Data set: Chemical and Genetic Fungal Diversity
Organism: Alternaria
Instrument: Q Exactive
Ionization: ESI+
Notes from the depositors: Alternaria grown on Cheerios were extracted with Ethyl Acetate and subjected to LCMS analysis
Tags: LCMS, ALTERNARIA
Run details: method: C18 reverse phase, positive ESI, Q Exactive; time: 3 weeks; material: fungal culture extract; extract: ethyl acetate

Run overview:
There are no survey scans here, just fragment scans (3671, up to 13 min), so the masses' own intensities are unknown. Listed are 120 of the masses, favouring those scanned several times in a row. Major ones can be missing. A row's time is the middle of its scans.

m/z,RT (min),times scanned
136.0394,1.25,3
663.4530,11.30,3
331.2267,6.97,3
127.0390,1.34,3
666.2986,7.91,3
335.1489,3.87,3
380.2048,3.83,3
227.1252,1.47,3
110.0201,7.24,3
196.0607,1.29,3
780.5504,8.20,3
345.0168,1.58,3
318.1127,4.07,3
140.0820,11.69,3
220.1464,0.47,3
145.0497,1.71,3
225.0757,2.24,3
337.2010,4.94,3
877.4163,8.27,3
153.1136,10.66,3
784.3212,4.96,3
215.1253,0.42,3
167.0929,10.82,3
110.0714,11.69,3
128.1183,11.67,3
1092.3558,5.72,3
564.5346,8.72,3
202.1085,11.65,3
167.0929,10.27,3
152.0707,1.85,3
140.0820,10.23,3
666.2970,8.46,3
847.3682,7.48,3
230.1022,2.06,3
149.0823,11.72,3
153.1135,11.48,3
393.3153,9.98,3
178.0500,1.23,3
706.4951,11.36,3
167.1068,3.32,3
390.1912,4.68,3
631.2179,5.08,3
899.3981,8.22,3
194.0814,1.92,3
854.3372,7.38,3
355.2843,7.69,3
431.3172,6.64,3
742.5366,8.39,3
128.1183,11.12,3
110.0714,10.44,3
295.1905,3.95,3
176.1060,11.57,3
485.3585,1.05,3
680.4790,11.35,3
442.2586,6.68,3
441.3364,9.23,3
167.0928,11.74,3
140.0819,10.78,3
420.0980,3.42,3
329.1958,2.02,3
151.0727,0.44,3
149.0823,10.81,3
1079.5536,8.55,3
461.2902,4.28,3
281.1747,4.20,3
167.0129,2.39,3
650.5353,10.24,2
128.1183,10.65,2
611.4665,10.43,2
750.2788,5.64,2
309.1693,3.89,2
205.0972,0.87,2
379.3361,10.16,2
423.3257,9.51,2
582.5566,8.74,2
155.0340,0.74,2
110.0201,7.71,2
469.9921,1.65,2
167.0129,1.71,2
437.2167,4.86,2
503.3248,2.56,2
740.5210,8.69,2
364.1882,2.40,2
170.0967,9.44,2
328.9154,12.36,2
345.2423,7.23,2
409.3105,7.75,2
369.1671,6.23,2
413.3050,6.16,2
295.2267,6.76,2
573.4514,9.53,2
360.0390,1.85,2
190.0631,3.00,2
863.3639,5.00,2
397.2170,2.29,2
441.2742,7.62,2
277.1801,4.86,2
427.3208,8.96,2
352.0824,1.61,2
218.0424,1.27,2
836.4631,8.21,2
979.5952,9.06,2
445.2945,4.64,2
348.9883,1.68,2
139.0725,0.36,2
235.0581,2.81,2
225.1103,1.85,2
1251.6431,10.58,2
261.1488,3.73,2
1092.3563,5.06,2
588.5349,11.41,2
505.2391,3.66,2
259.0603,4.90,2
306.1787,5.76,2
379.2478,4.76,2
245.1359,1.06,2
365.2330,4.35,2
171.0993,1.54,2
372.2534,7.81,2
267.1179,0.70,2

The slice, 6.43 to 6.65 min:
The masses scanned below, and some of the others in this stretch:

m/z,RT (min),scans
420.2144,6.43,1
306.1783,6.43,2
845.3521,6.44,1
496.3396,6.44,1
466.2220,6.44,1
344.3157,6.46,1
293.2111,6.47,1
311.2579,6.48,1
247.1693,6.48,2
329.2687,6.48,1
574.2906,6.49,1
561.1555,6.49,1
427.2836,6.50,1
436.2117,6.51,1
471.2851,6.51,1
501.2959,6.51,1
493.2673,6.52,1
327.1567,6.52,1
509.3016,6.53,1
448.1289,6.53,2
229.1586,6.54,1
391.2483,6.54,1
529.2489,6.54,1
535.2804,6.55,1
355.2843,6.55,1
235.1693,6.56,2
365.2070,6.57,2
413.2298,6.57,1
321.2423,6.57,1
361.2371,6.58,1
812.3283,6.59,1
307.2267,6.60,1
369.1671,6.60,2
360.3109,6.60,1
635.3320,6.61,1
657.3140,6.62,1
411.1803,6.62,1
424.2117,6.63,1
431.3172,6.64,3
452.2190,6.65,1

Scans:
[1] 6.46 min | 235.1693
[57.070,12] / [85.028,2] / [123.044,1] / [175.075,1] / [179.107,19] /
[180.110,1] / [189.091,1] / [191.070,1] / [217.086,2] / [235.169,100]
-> [M+H]+ of C15H22O2, probably 3,5-Ditert-butyl-4-hydroxybenzaldehyde, CC(C)(C)c1cc(C=O)cc(C(C)(C)C)c1O. (p = 0.87).
Peak assignments:
  57.070 C4H9+ from *C(C)(C)C
  85.028 C4H5O2+
  123.044 C7H7O2+
  179.107 C11H15O2+ from *c1cc(C=O)cc(C(C)(C)C)c1O
  235.169 precursor
Structure candidates for C15H22O2 [M+H]+, most likely first:
  3,5-Ditert-butyl-4-hydroxybenzaldehyde, CC(C)(C)c1cc(C=O)cc(C(C)(C)C)c1O: 0.87
  3,5-Di-tert-butylsalicylaldehyde, CC(C)(C)c1cc(C=O)c(O)c(C(C)(C)C)c1: 0.06
  something else: 0.07

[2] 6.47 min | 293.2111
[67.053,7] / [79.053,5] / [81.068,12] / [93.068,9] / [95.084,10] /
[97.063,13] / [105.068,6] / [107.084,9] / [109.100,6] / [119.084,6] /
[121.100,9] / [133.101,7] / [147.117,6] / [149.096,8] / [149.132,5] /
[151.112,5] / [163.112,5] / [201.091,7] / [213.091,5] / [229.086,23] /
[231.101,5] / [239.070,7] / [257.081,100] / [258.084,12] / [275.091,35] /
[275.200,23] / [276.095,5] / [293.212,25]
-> Ion formula C18H29O3+; adduct and structure open. This scan alone may not settle the call. Much of the strong signal is not assigned to this ion.

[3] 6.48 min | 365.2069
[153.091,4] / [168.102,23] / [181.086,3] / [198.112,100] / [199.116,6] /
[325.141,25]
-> Candidate ion formulas, none certain: C19H29N2O5+, score 0.76. If right, neutral C19H28N2O5, [M+H]+. Assuming C19H29N2O5+: fragment formulas: 198.112 C10H16NO3+, 168.102 C9H14NO2+, 153.091 C9H13O2+.

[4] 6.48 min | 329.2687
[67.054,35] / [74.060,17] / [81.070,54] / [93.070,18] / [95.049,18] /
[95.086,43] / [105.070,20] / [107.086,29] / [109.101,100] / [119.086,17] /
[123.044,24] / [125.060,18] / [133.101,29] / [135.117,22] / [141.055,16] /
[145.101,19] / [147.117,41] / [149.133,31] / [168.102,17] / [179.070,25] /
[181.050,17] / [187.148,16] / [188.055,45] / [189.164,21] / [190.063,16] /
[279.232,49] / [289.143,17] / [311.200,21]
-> Tentatively the lipid FA 19:1;O2 (C19H36O4, [M+H]+). (p = 0.50).
Peak assignments:
  67.054 C5H7+
  81.070 C6H9+
  93.070 C7H9+
  95.049 C6H7O+
  95.086 C7H11+
  105.070 C8H9+
  107.086 C8H11+
  109.101 C8H13+
  119.086 C9H11+
  123.044 C7H7O2+
  125.060 C7H9O2+
  133.101 C10H13+
  135.117 C10H15+
  141.055 C7H9O3+
  145.101 C11H13+
  147.117 C11H15+
  149.133 C11H17+
  279.232 C18H31O2+

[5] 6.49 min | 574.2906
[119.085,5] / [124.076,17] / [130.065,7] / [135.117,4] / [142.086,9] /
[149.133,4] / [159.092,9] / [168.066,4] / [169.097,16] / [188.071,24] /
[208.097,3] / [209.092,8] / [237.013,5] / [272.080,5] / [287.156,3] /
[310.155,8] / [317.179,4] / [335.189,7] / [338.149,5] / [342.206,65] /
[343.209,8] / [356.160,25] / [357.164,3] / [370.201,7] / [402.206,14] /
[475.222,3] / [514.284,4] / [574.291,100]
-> Low-mass fragments fit 169.097 C8H13N2O2+, 168.066 C8H10NO3+, 159.092 C10H11N2+, 149.133 C11H17+, 142.086 C7H12NO2+, 135.117 C10H15+, 130.065 C9H8N+, 124.076 C7H10NO+, 119.085 C9H11+. Candidate ion formulas, none certain: C33H40N3O6+, score 0.22.

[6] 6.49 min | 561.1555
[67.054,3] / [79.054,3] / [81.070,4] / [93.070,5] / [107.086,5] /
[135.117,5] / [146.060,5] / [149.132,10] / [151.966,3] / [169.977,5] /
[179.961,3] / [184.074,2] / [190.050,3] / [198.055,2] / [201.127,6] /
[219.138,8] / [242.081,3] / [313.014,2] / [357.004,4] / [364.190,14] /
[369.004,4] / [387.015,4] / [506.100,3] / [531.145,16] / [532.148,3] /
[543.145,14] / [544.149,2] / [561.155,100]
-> Losses from the precursor: H2O to 543.145, CH2O to 531.145. Low-mass fragments fit 149.132 C11H17+, 135.117 C10H15+, 107.086 C8H11+, 93.070 C7H9+, 81.070 C6H9+, 79.054 C6H7+, 67.054 C5H7+.

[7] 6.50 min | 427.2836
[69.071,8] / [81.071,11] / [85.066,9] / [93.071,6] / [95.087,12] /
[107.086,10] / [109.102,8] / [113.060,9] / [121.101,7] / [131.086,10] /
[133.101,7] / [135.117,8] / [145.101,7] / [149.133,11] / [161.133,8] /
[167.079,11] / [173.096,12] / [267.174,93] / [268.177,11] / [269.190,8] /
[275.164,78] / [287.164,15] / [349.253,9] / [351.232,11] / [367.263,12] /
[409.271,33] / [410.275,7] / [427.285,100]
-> C27H39O4+; most likely C27H38O4 as [M+H]+. No structure assigned. (p = 0.82).
Peak assignments:
  107.086 C8H11+
  113.060 C6H9O2+
  121.101 C9H13+
  131.086 C10H11+
  133.101 C10H13+
  135.117 C10H15+
  145.101 C11H13+
  149.133 C11H17+
  161.133 C12H17+
  173.096 C12H13O+
  267.174 C19H23O+
  269.190 C19H25O+
  275.164 C17H23O3+
  287.164 C18H23O3+
  349.253 C25H33O+
  351.232 C24H31O2+
  367.263 C25H35O2+
  427.285 precursor

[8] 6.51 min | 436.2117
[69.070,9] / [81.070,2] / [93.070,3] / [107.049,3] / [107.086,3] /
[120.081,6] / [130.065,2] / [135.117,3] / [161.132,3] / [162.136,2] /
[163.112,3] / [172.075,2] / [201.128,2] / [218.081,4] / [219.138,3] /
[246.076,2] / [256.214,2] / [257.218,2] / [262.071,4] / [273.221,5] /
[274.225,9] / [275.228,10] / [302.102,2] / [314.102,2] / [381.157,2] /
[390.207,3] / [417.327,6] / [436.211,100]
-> Ion formula C26H30NO5+; adduct and structure open. This scan alone may not settle the call. (p = 0.92).
Peak assignments:
  69.070 C5H9+
  81.070 C6H9+
  93.070 C7H9+
  107.049 C7H7O+
  107.086 C8H11+
  120.081 C8H10N+
  130.065 C9H8N+
  135.117 C10H15+
  161.132 C12H17+
  163.112 C11H15O+
  172.075 C11H10NO+
  201.128 C14H17O+
  218.081 C12H12NO3+
  219.138 C14H19O2+
  246.076 C13H12NO4+
  262.071 C13H12NO5+
  302.102 C16H16NO5+
  314.102 C17H16NO5+
  381.157 C22H23NO5+•
  390.207 C25H28NO3+
  436.211 precursor

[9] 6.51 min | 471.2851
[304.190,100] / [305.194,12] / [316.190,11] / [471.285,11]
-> Best ion formula, uncertain: C27H39N2O5+. This ion alone may not settle the call. (p = 0.52).
Peak assignments:
  304.190 C18H26NO3+
  316.190 C19H26NO3+
  471.285 precursor

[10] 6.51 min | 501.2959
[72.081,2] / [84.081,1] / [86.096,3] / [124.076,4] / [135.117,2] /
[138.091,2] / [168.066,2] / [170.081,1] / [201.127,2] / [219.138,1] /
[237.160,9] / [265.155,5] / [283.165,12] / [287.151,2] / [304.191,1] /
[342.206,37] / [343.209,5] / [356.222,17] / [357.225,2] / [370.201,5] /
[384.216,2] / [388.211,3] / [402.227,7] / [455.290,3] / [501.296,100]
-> Best ion formula, uncertain: C24H47NaO7P+. This ion alone may not settle the call.

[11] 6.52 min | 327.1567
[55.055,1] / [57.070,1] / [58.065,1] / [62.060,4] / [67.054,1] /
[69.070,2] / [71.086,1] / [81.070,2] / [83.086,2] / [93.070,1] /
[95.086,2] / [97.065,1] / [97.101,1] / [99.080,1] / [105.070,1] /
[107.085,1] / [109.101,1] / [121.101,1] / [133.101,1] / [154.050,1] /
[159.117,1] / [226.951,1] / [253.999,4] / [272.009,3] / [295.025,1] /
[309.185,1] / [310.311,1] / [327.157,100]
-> Best ion formula, uncertain: C18H24NaO4+. (p = 0.69).
Peak assignments:
  55.055 C4H7+
  57.070 C4H9+
  67.054 C5H7+
  69.070 C5H9+
  71.086 C5H11+
  81.070 C6H9+
  83.086 C6H11+
  93.070 C7H9+
  95.086 C7H11+
  97.065 C6H9O+
  97.101 C7H13+
  99.080 C6H11O+
  105.070 C8H9+
  107.085 C8H11+
  109.101 C8H13+
  121.101 C9H13+
  133.101 C10H13+
  159.117 C12H15+
  327.157 precursor
Structure candidates for C18H24O4 [M+Na]+, most likely first:
  C=C1CCC(C2CC(=O)OC2=O)C(=O)CCC2C1CC2(C)C: 0.09
  COc1cc2c(cc1O)C1(C)CCC(O)C(C)(C)C1CC2=O: 0.05
  something else: 0.86

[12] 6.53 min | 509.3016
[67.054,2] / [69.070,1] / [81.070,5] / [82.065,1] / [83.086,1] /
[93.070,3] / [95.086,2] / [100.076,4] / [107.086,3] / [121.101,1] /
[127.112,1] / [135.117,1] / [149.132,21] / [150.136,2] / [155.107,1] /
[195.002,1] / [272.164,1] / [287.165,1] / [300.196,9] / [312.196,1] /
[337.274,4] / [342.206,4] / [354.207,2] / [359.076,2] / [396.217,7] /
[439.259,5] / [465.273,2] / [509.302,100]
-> Low-mass fragments fit 149.132 C11H17+, 127.112 C8H15O+, 121.101 C9H13+, 107.086 C8H11+, 100.076 C5H10NO+, 95.086 C7H11+, 93.070 C7H9+, 81.070 C6H9+, 69.070 C5H9+, 67.054 C5H7+. Candidate ion formulas, none certain: C30H41N2O5+, score 0.20.

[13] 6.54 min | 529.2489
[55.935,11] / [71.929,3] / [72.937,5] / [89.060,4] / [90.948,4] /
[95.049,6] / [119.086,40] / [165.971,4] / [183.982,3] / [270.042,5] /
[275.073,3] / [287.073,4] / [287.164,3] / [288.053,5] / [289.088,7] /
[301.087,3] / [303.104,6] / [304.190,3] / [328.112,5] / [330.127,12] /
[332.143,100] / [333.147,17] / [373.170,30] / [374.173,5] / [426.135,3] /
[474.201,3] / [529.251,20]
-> Low-mass fragments fit 119.086 C9H11+, 95.049 C6H7O+.

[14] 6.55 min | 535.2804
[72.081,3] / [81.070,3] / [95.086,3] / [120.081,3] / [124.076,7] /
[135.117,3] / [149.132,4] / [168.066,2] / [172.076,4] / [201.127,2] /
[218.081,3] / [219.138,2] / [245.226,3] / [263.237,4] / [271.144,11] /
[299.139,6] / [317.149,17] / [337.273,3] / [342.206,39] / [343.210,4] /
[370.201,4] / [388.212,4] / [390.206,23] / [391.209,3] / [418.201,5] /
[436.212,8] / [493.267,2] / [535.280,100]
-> Best ion formula, uncertain: C31H39N2O6+. (p = 0.82).
Peak assignments:
  72.081 C4H10N+
  81.070 C6H9+
  95.086 C7H11+
  120.081 C8H10N+
  124.076 C7H10NO+
  135.117 C10H15+
  149.132 C11H17+
  168.066 C8H10NO3+
  172.076 C11H10NO+
  201.127 C14H17O+
  218.081 C12H12NO3+
  219.138 C14H19O2+
  245.226 C18H29+
  263.237 C18H31O+
  271.144 C16H19N2O2+
  299.139 C17H19N2O3+
  317.149 C17H21N2O4+
  342.206 C21H28NO3+
  370.201 C22H28NO4+
  388.212 C22H30NO5+
  390.206 C25H28NO3+
  418.201 C26H28NO4+
  436.212 C26H30NO5+
  535.280 precursor

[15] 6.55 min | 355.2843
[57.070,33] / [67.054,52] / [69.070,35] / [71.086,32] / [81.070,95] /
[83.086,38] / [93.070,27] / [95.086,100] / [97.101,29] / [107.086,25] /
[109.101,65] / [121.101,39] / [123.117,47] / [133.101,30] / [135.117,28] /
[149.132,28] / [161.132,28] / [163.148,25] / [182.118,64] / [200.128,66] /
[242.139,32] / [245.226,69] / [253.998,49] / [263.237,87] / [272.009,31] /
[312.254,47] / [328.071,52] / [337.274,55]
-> C21H39O4+; most likely C21H38O4 as [M+H]+. No structure assigned. (p = 0.92).
Peak assignments:
  57.070 C4H9+
  67.054 C5H7+
  69.070 C5H9+
  71.086 C5H11+
  81.070 C6H9+
  83.086 C6H11+
  93.070 C7H9+
  95.086 C7H11+
  97.101 C7H13+
  107.086 C8H11+
  109.101 C8H13+
  121.101 C9H13+
  123.117 C9H15+
  133.101 C10H13+
  135.117 C10H15+
  149.132 C11H17+
  161.132 C12H17+
  163.148 C12H19+
  245.226 C18H29+
  263.237 C18H31O+
  337.274 C21H37O3+

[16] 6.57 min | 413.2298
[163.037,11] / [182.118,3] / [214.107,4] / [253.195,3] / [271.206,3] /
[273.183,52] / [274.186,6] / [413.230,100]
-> Tentatively Tricycloalternarene D, CC(=O)COC(C)CCCC(C)C1=CCC2(C)OC3=C(CC12)C(=O)C(O)CC3 or a related isomer (C23H34O5, [M+Na]+). (p = 0.51).
Peak assignments:
  163.037 C7H8NaO3+
  253.195 C19H25+
  271.206 C19H27O+
  273.183 C16H26NaO2+
  413.230 precursor
Structure candidates for C23H34O5 [M+Na]+, most likely first:
  Tricycloalternarene D, CC(=O)COC(C)CCCC(C)C1=CCC2(C)OC3=C(CC12)C(=O)C(O)CC3: 0.42
  CC(=O)OCC(C)CCCC(C)C1=CCC2(C)OC3=C(CC12)C(=O)C(O)CC3: 0.10
  something else: 0.48

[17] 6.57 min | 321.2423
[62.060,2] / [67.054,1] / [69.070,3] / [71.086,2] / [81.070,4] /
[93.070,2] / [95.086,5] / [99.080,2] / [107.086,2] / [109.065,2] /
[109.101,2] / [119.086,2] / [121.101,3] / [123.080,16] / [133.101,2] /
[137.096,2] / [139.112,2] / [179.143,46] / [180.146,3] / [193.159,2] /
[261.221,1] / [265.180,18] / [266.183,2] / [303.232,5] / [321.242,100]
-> Tentatively the lipid FA 20:4;O (C20H32O3, [M+H]+). (p = 0.53).
Peak assignments:
  69.070 C5H9+
  71.086 C5H11+
  81.070 C6H9+
  93.070 C7H9+
  95.086 C7H11+
  107.086 C8H11+
  109.065 C7H9O+
  109.101 C8H13+
  119.086 C9H11+
  121.101 C9H13+
  123.080 C8H11O+
  137.096 C9H13O+
  179.143 C12H19O+
  265.180 C16H25O3+
  303.232 C20H31O2+
  321.242 precursor

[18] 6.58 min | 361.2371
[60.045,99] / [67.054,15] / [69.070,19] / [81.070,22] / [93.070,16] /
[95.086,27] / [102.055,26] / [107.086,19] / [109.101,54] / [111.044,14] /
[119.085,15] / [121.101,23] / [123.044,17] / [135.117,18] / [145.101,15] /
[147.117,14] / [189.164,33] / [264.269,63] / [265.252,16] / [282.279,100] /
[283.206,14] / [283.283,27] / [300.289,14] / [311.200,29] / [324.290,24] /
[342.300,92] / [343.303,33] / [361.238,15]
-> C22H33O4+; most likely C22H32O4 as [M+H]+. No structure assigned.

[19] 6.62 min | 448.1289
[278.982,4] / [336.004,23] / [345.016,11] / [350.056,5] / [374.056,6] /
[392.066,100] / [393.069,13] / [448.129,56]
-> Likely metal adduct ion. (p = 0.50)

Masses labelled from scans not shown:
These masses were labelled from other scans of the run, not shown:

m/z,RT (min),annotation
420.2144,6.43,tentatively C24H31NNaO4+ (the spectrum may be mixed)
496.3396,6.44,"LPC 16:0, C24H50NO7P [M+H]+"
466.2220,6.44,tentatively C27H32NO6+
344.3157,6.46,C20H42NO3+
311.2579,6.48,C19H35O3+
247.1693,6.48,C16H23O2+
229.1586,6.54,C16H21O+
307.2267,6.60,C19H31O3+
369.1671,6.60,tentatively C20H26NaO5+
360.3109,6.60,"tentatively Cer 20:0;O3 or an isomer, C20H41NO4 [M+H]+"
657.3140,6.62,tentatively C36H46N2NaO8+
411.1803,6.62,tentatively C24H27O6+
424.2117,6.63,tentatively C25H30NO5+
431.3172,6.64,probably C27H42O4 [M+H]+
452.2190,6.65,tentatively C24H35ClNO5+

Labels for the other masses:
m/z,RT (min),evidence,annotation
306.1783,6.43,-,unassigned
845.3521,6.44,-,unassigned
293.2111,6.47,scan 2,probably C18H29O3+ (the spectrum may be mixed)
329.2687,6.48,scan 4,"tentatively FA 19:1;O2, C19H36O4 [M+H]+"
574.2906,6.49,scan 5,unassigned
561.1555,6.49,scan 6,unassigned
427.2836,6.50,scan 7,probably C27H38O4 [M+H]+
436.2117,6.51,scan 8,probably C26H30NO5+
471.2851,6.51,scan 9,tentatively C27H39N2O5+
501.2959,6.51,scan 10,tentatively C24H47NaO7P+
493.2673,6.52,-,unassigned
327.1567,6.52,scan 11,tentatively C18H24NaO4+
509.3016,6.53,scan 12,unassigned
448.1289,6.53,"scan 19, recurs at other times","probably a metal adduct ion (perhaps background, or a peak's tail)"
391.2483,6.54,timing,probably [M+H]+ of the molecule that gives 413.2298 (tentatively Tricycloalternarene D or an isomer)
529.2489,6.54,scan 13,unassigned
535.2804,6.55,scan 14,tentatively C31H39N2O6+
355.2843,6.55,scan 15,probably C21H38O4 [M+H]+
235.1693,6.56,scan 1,"likely 3,5-Ditert-butyl-4-hydroxybenzaldehyde, C15H22O2 [M+H]+, usually a lab contaminant"
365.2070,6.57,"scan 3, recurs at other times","unassigned (perhaps background, or a peak's tail)"
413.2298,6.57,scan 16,"tentatively Tricycloalternarene D or an isomer, C23H34O5 [M+Na]+"
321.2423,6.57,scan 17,"tentatively FA 20:4;O, C20H32O3 [M+H]+"
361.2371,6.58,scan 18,probably C22H32O4 [M+H]+
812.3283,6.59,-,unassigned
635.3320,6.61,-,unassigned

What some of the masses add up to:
- At 6.57 min, 2 masses probably come from one molecule, tentatively Tricycloalternarene D or an isomer (C23H34O5): 413.2298 [M+Na]+ and 391.2483 [M+H]+.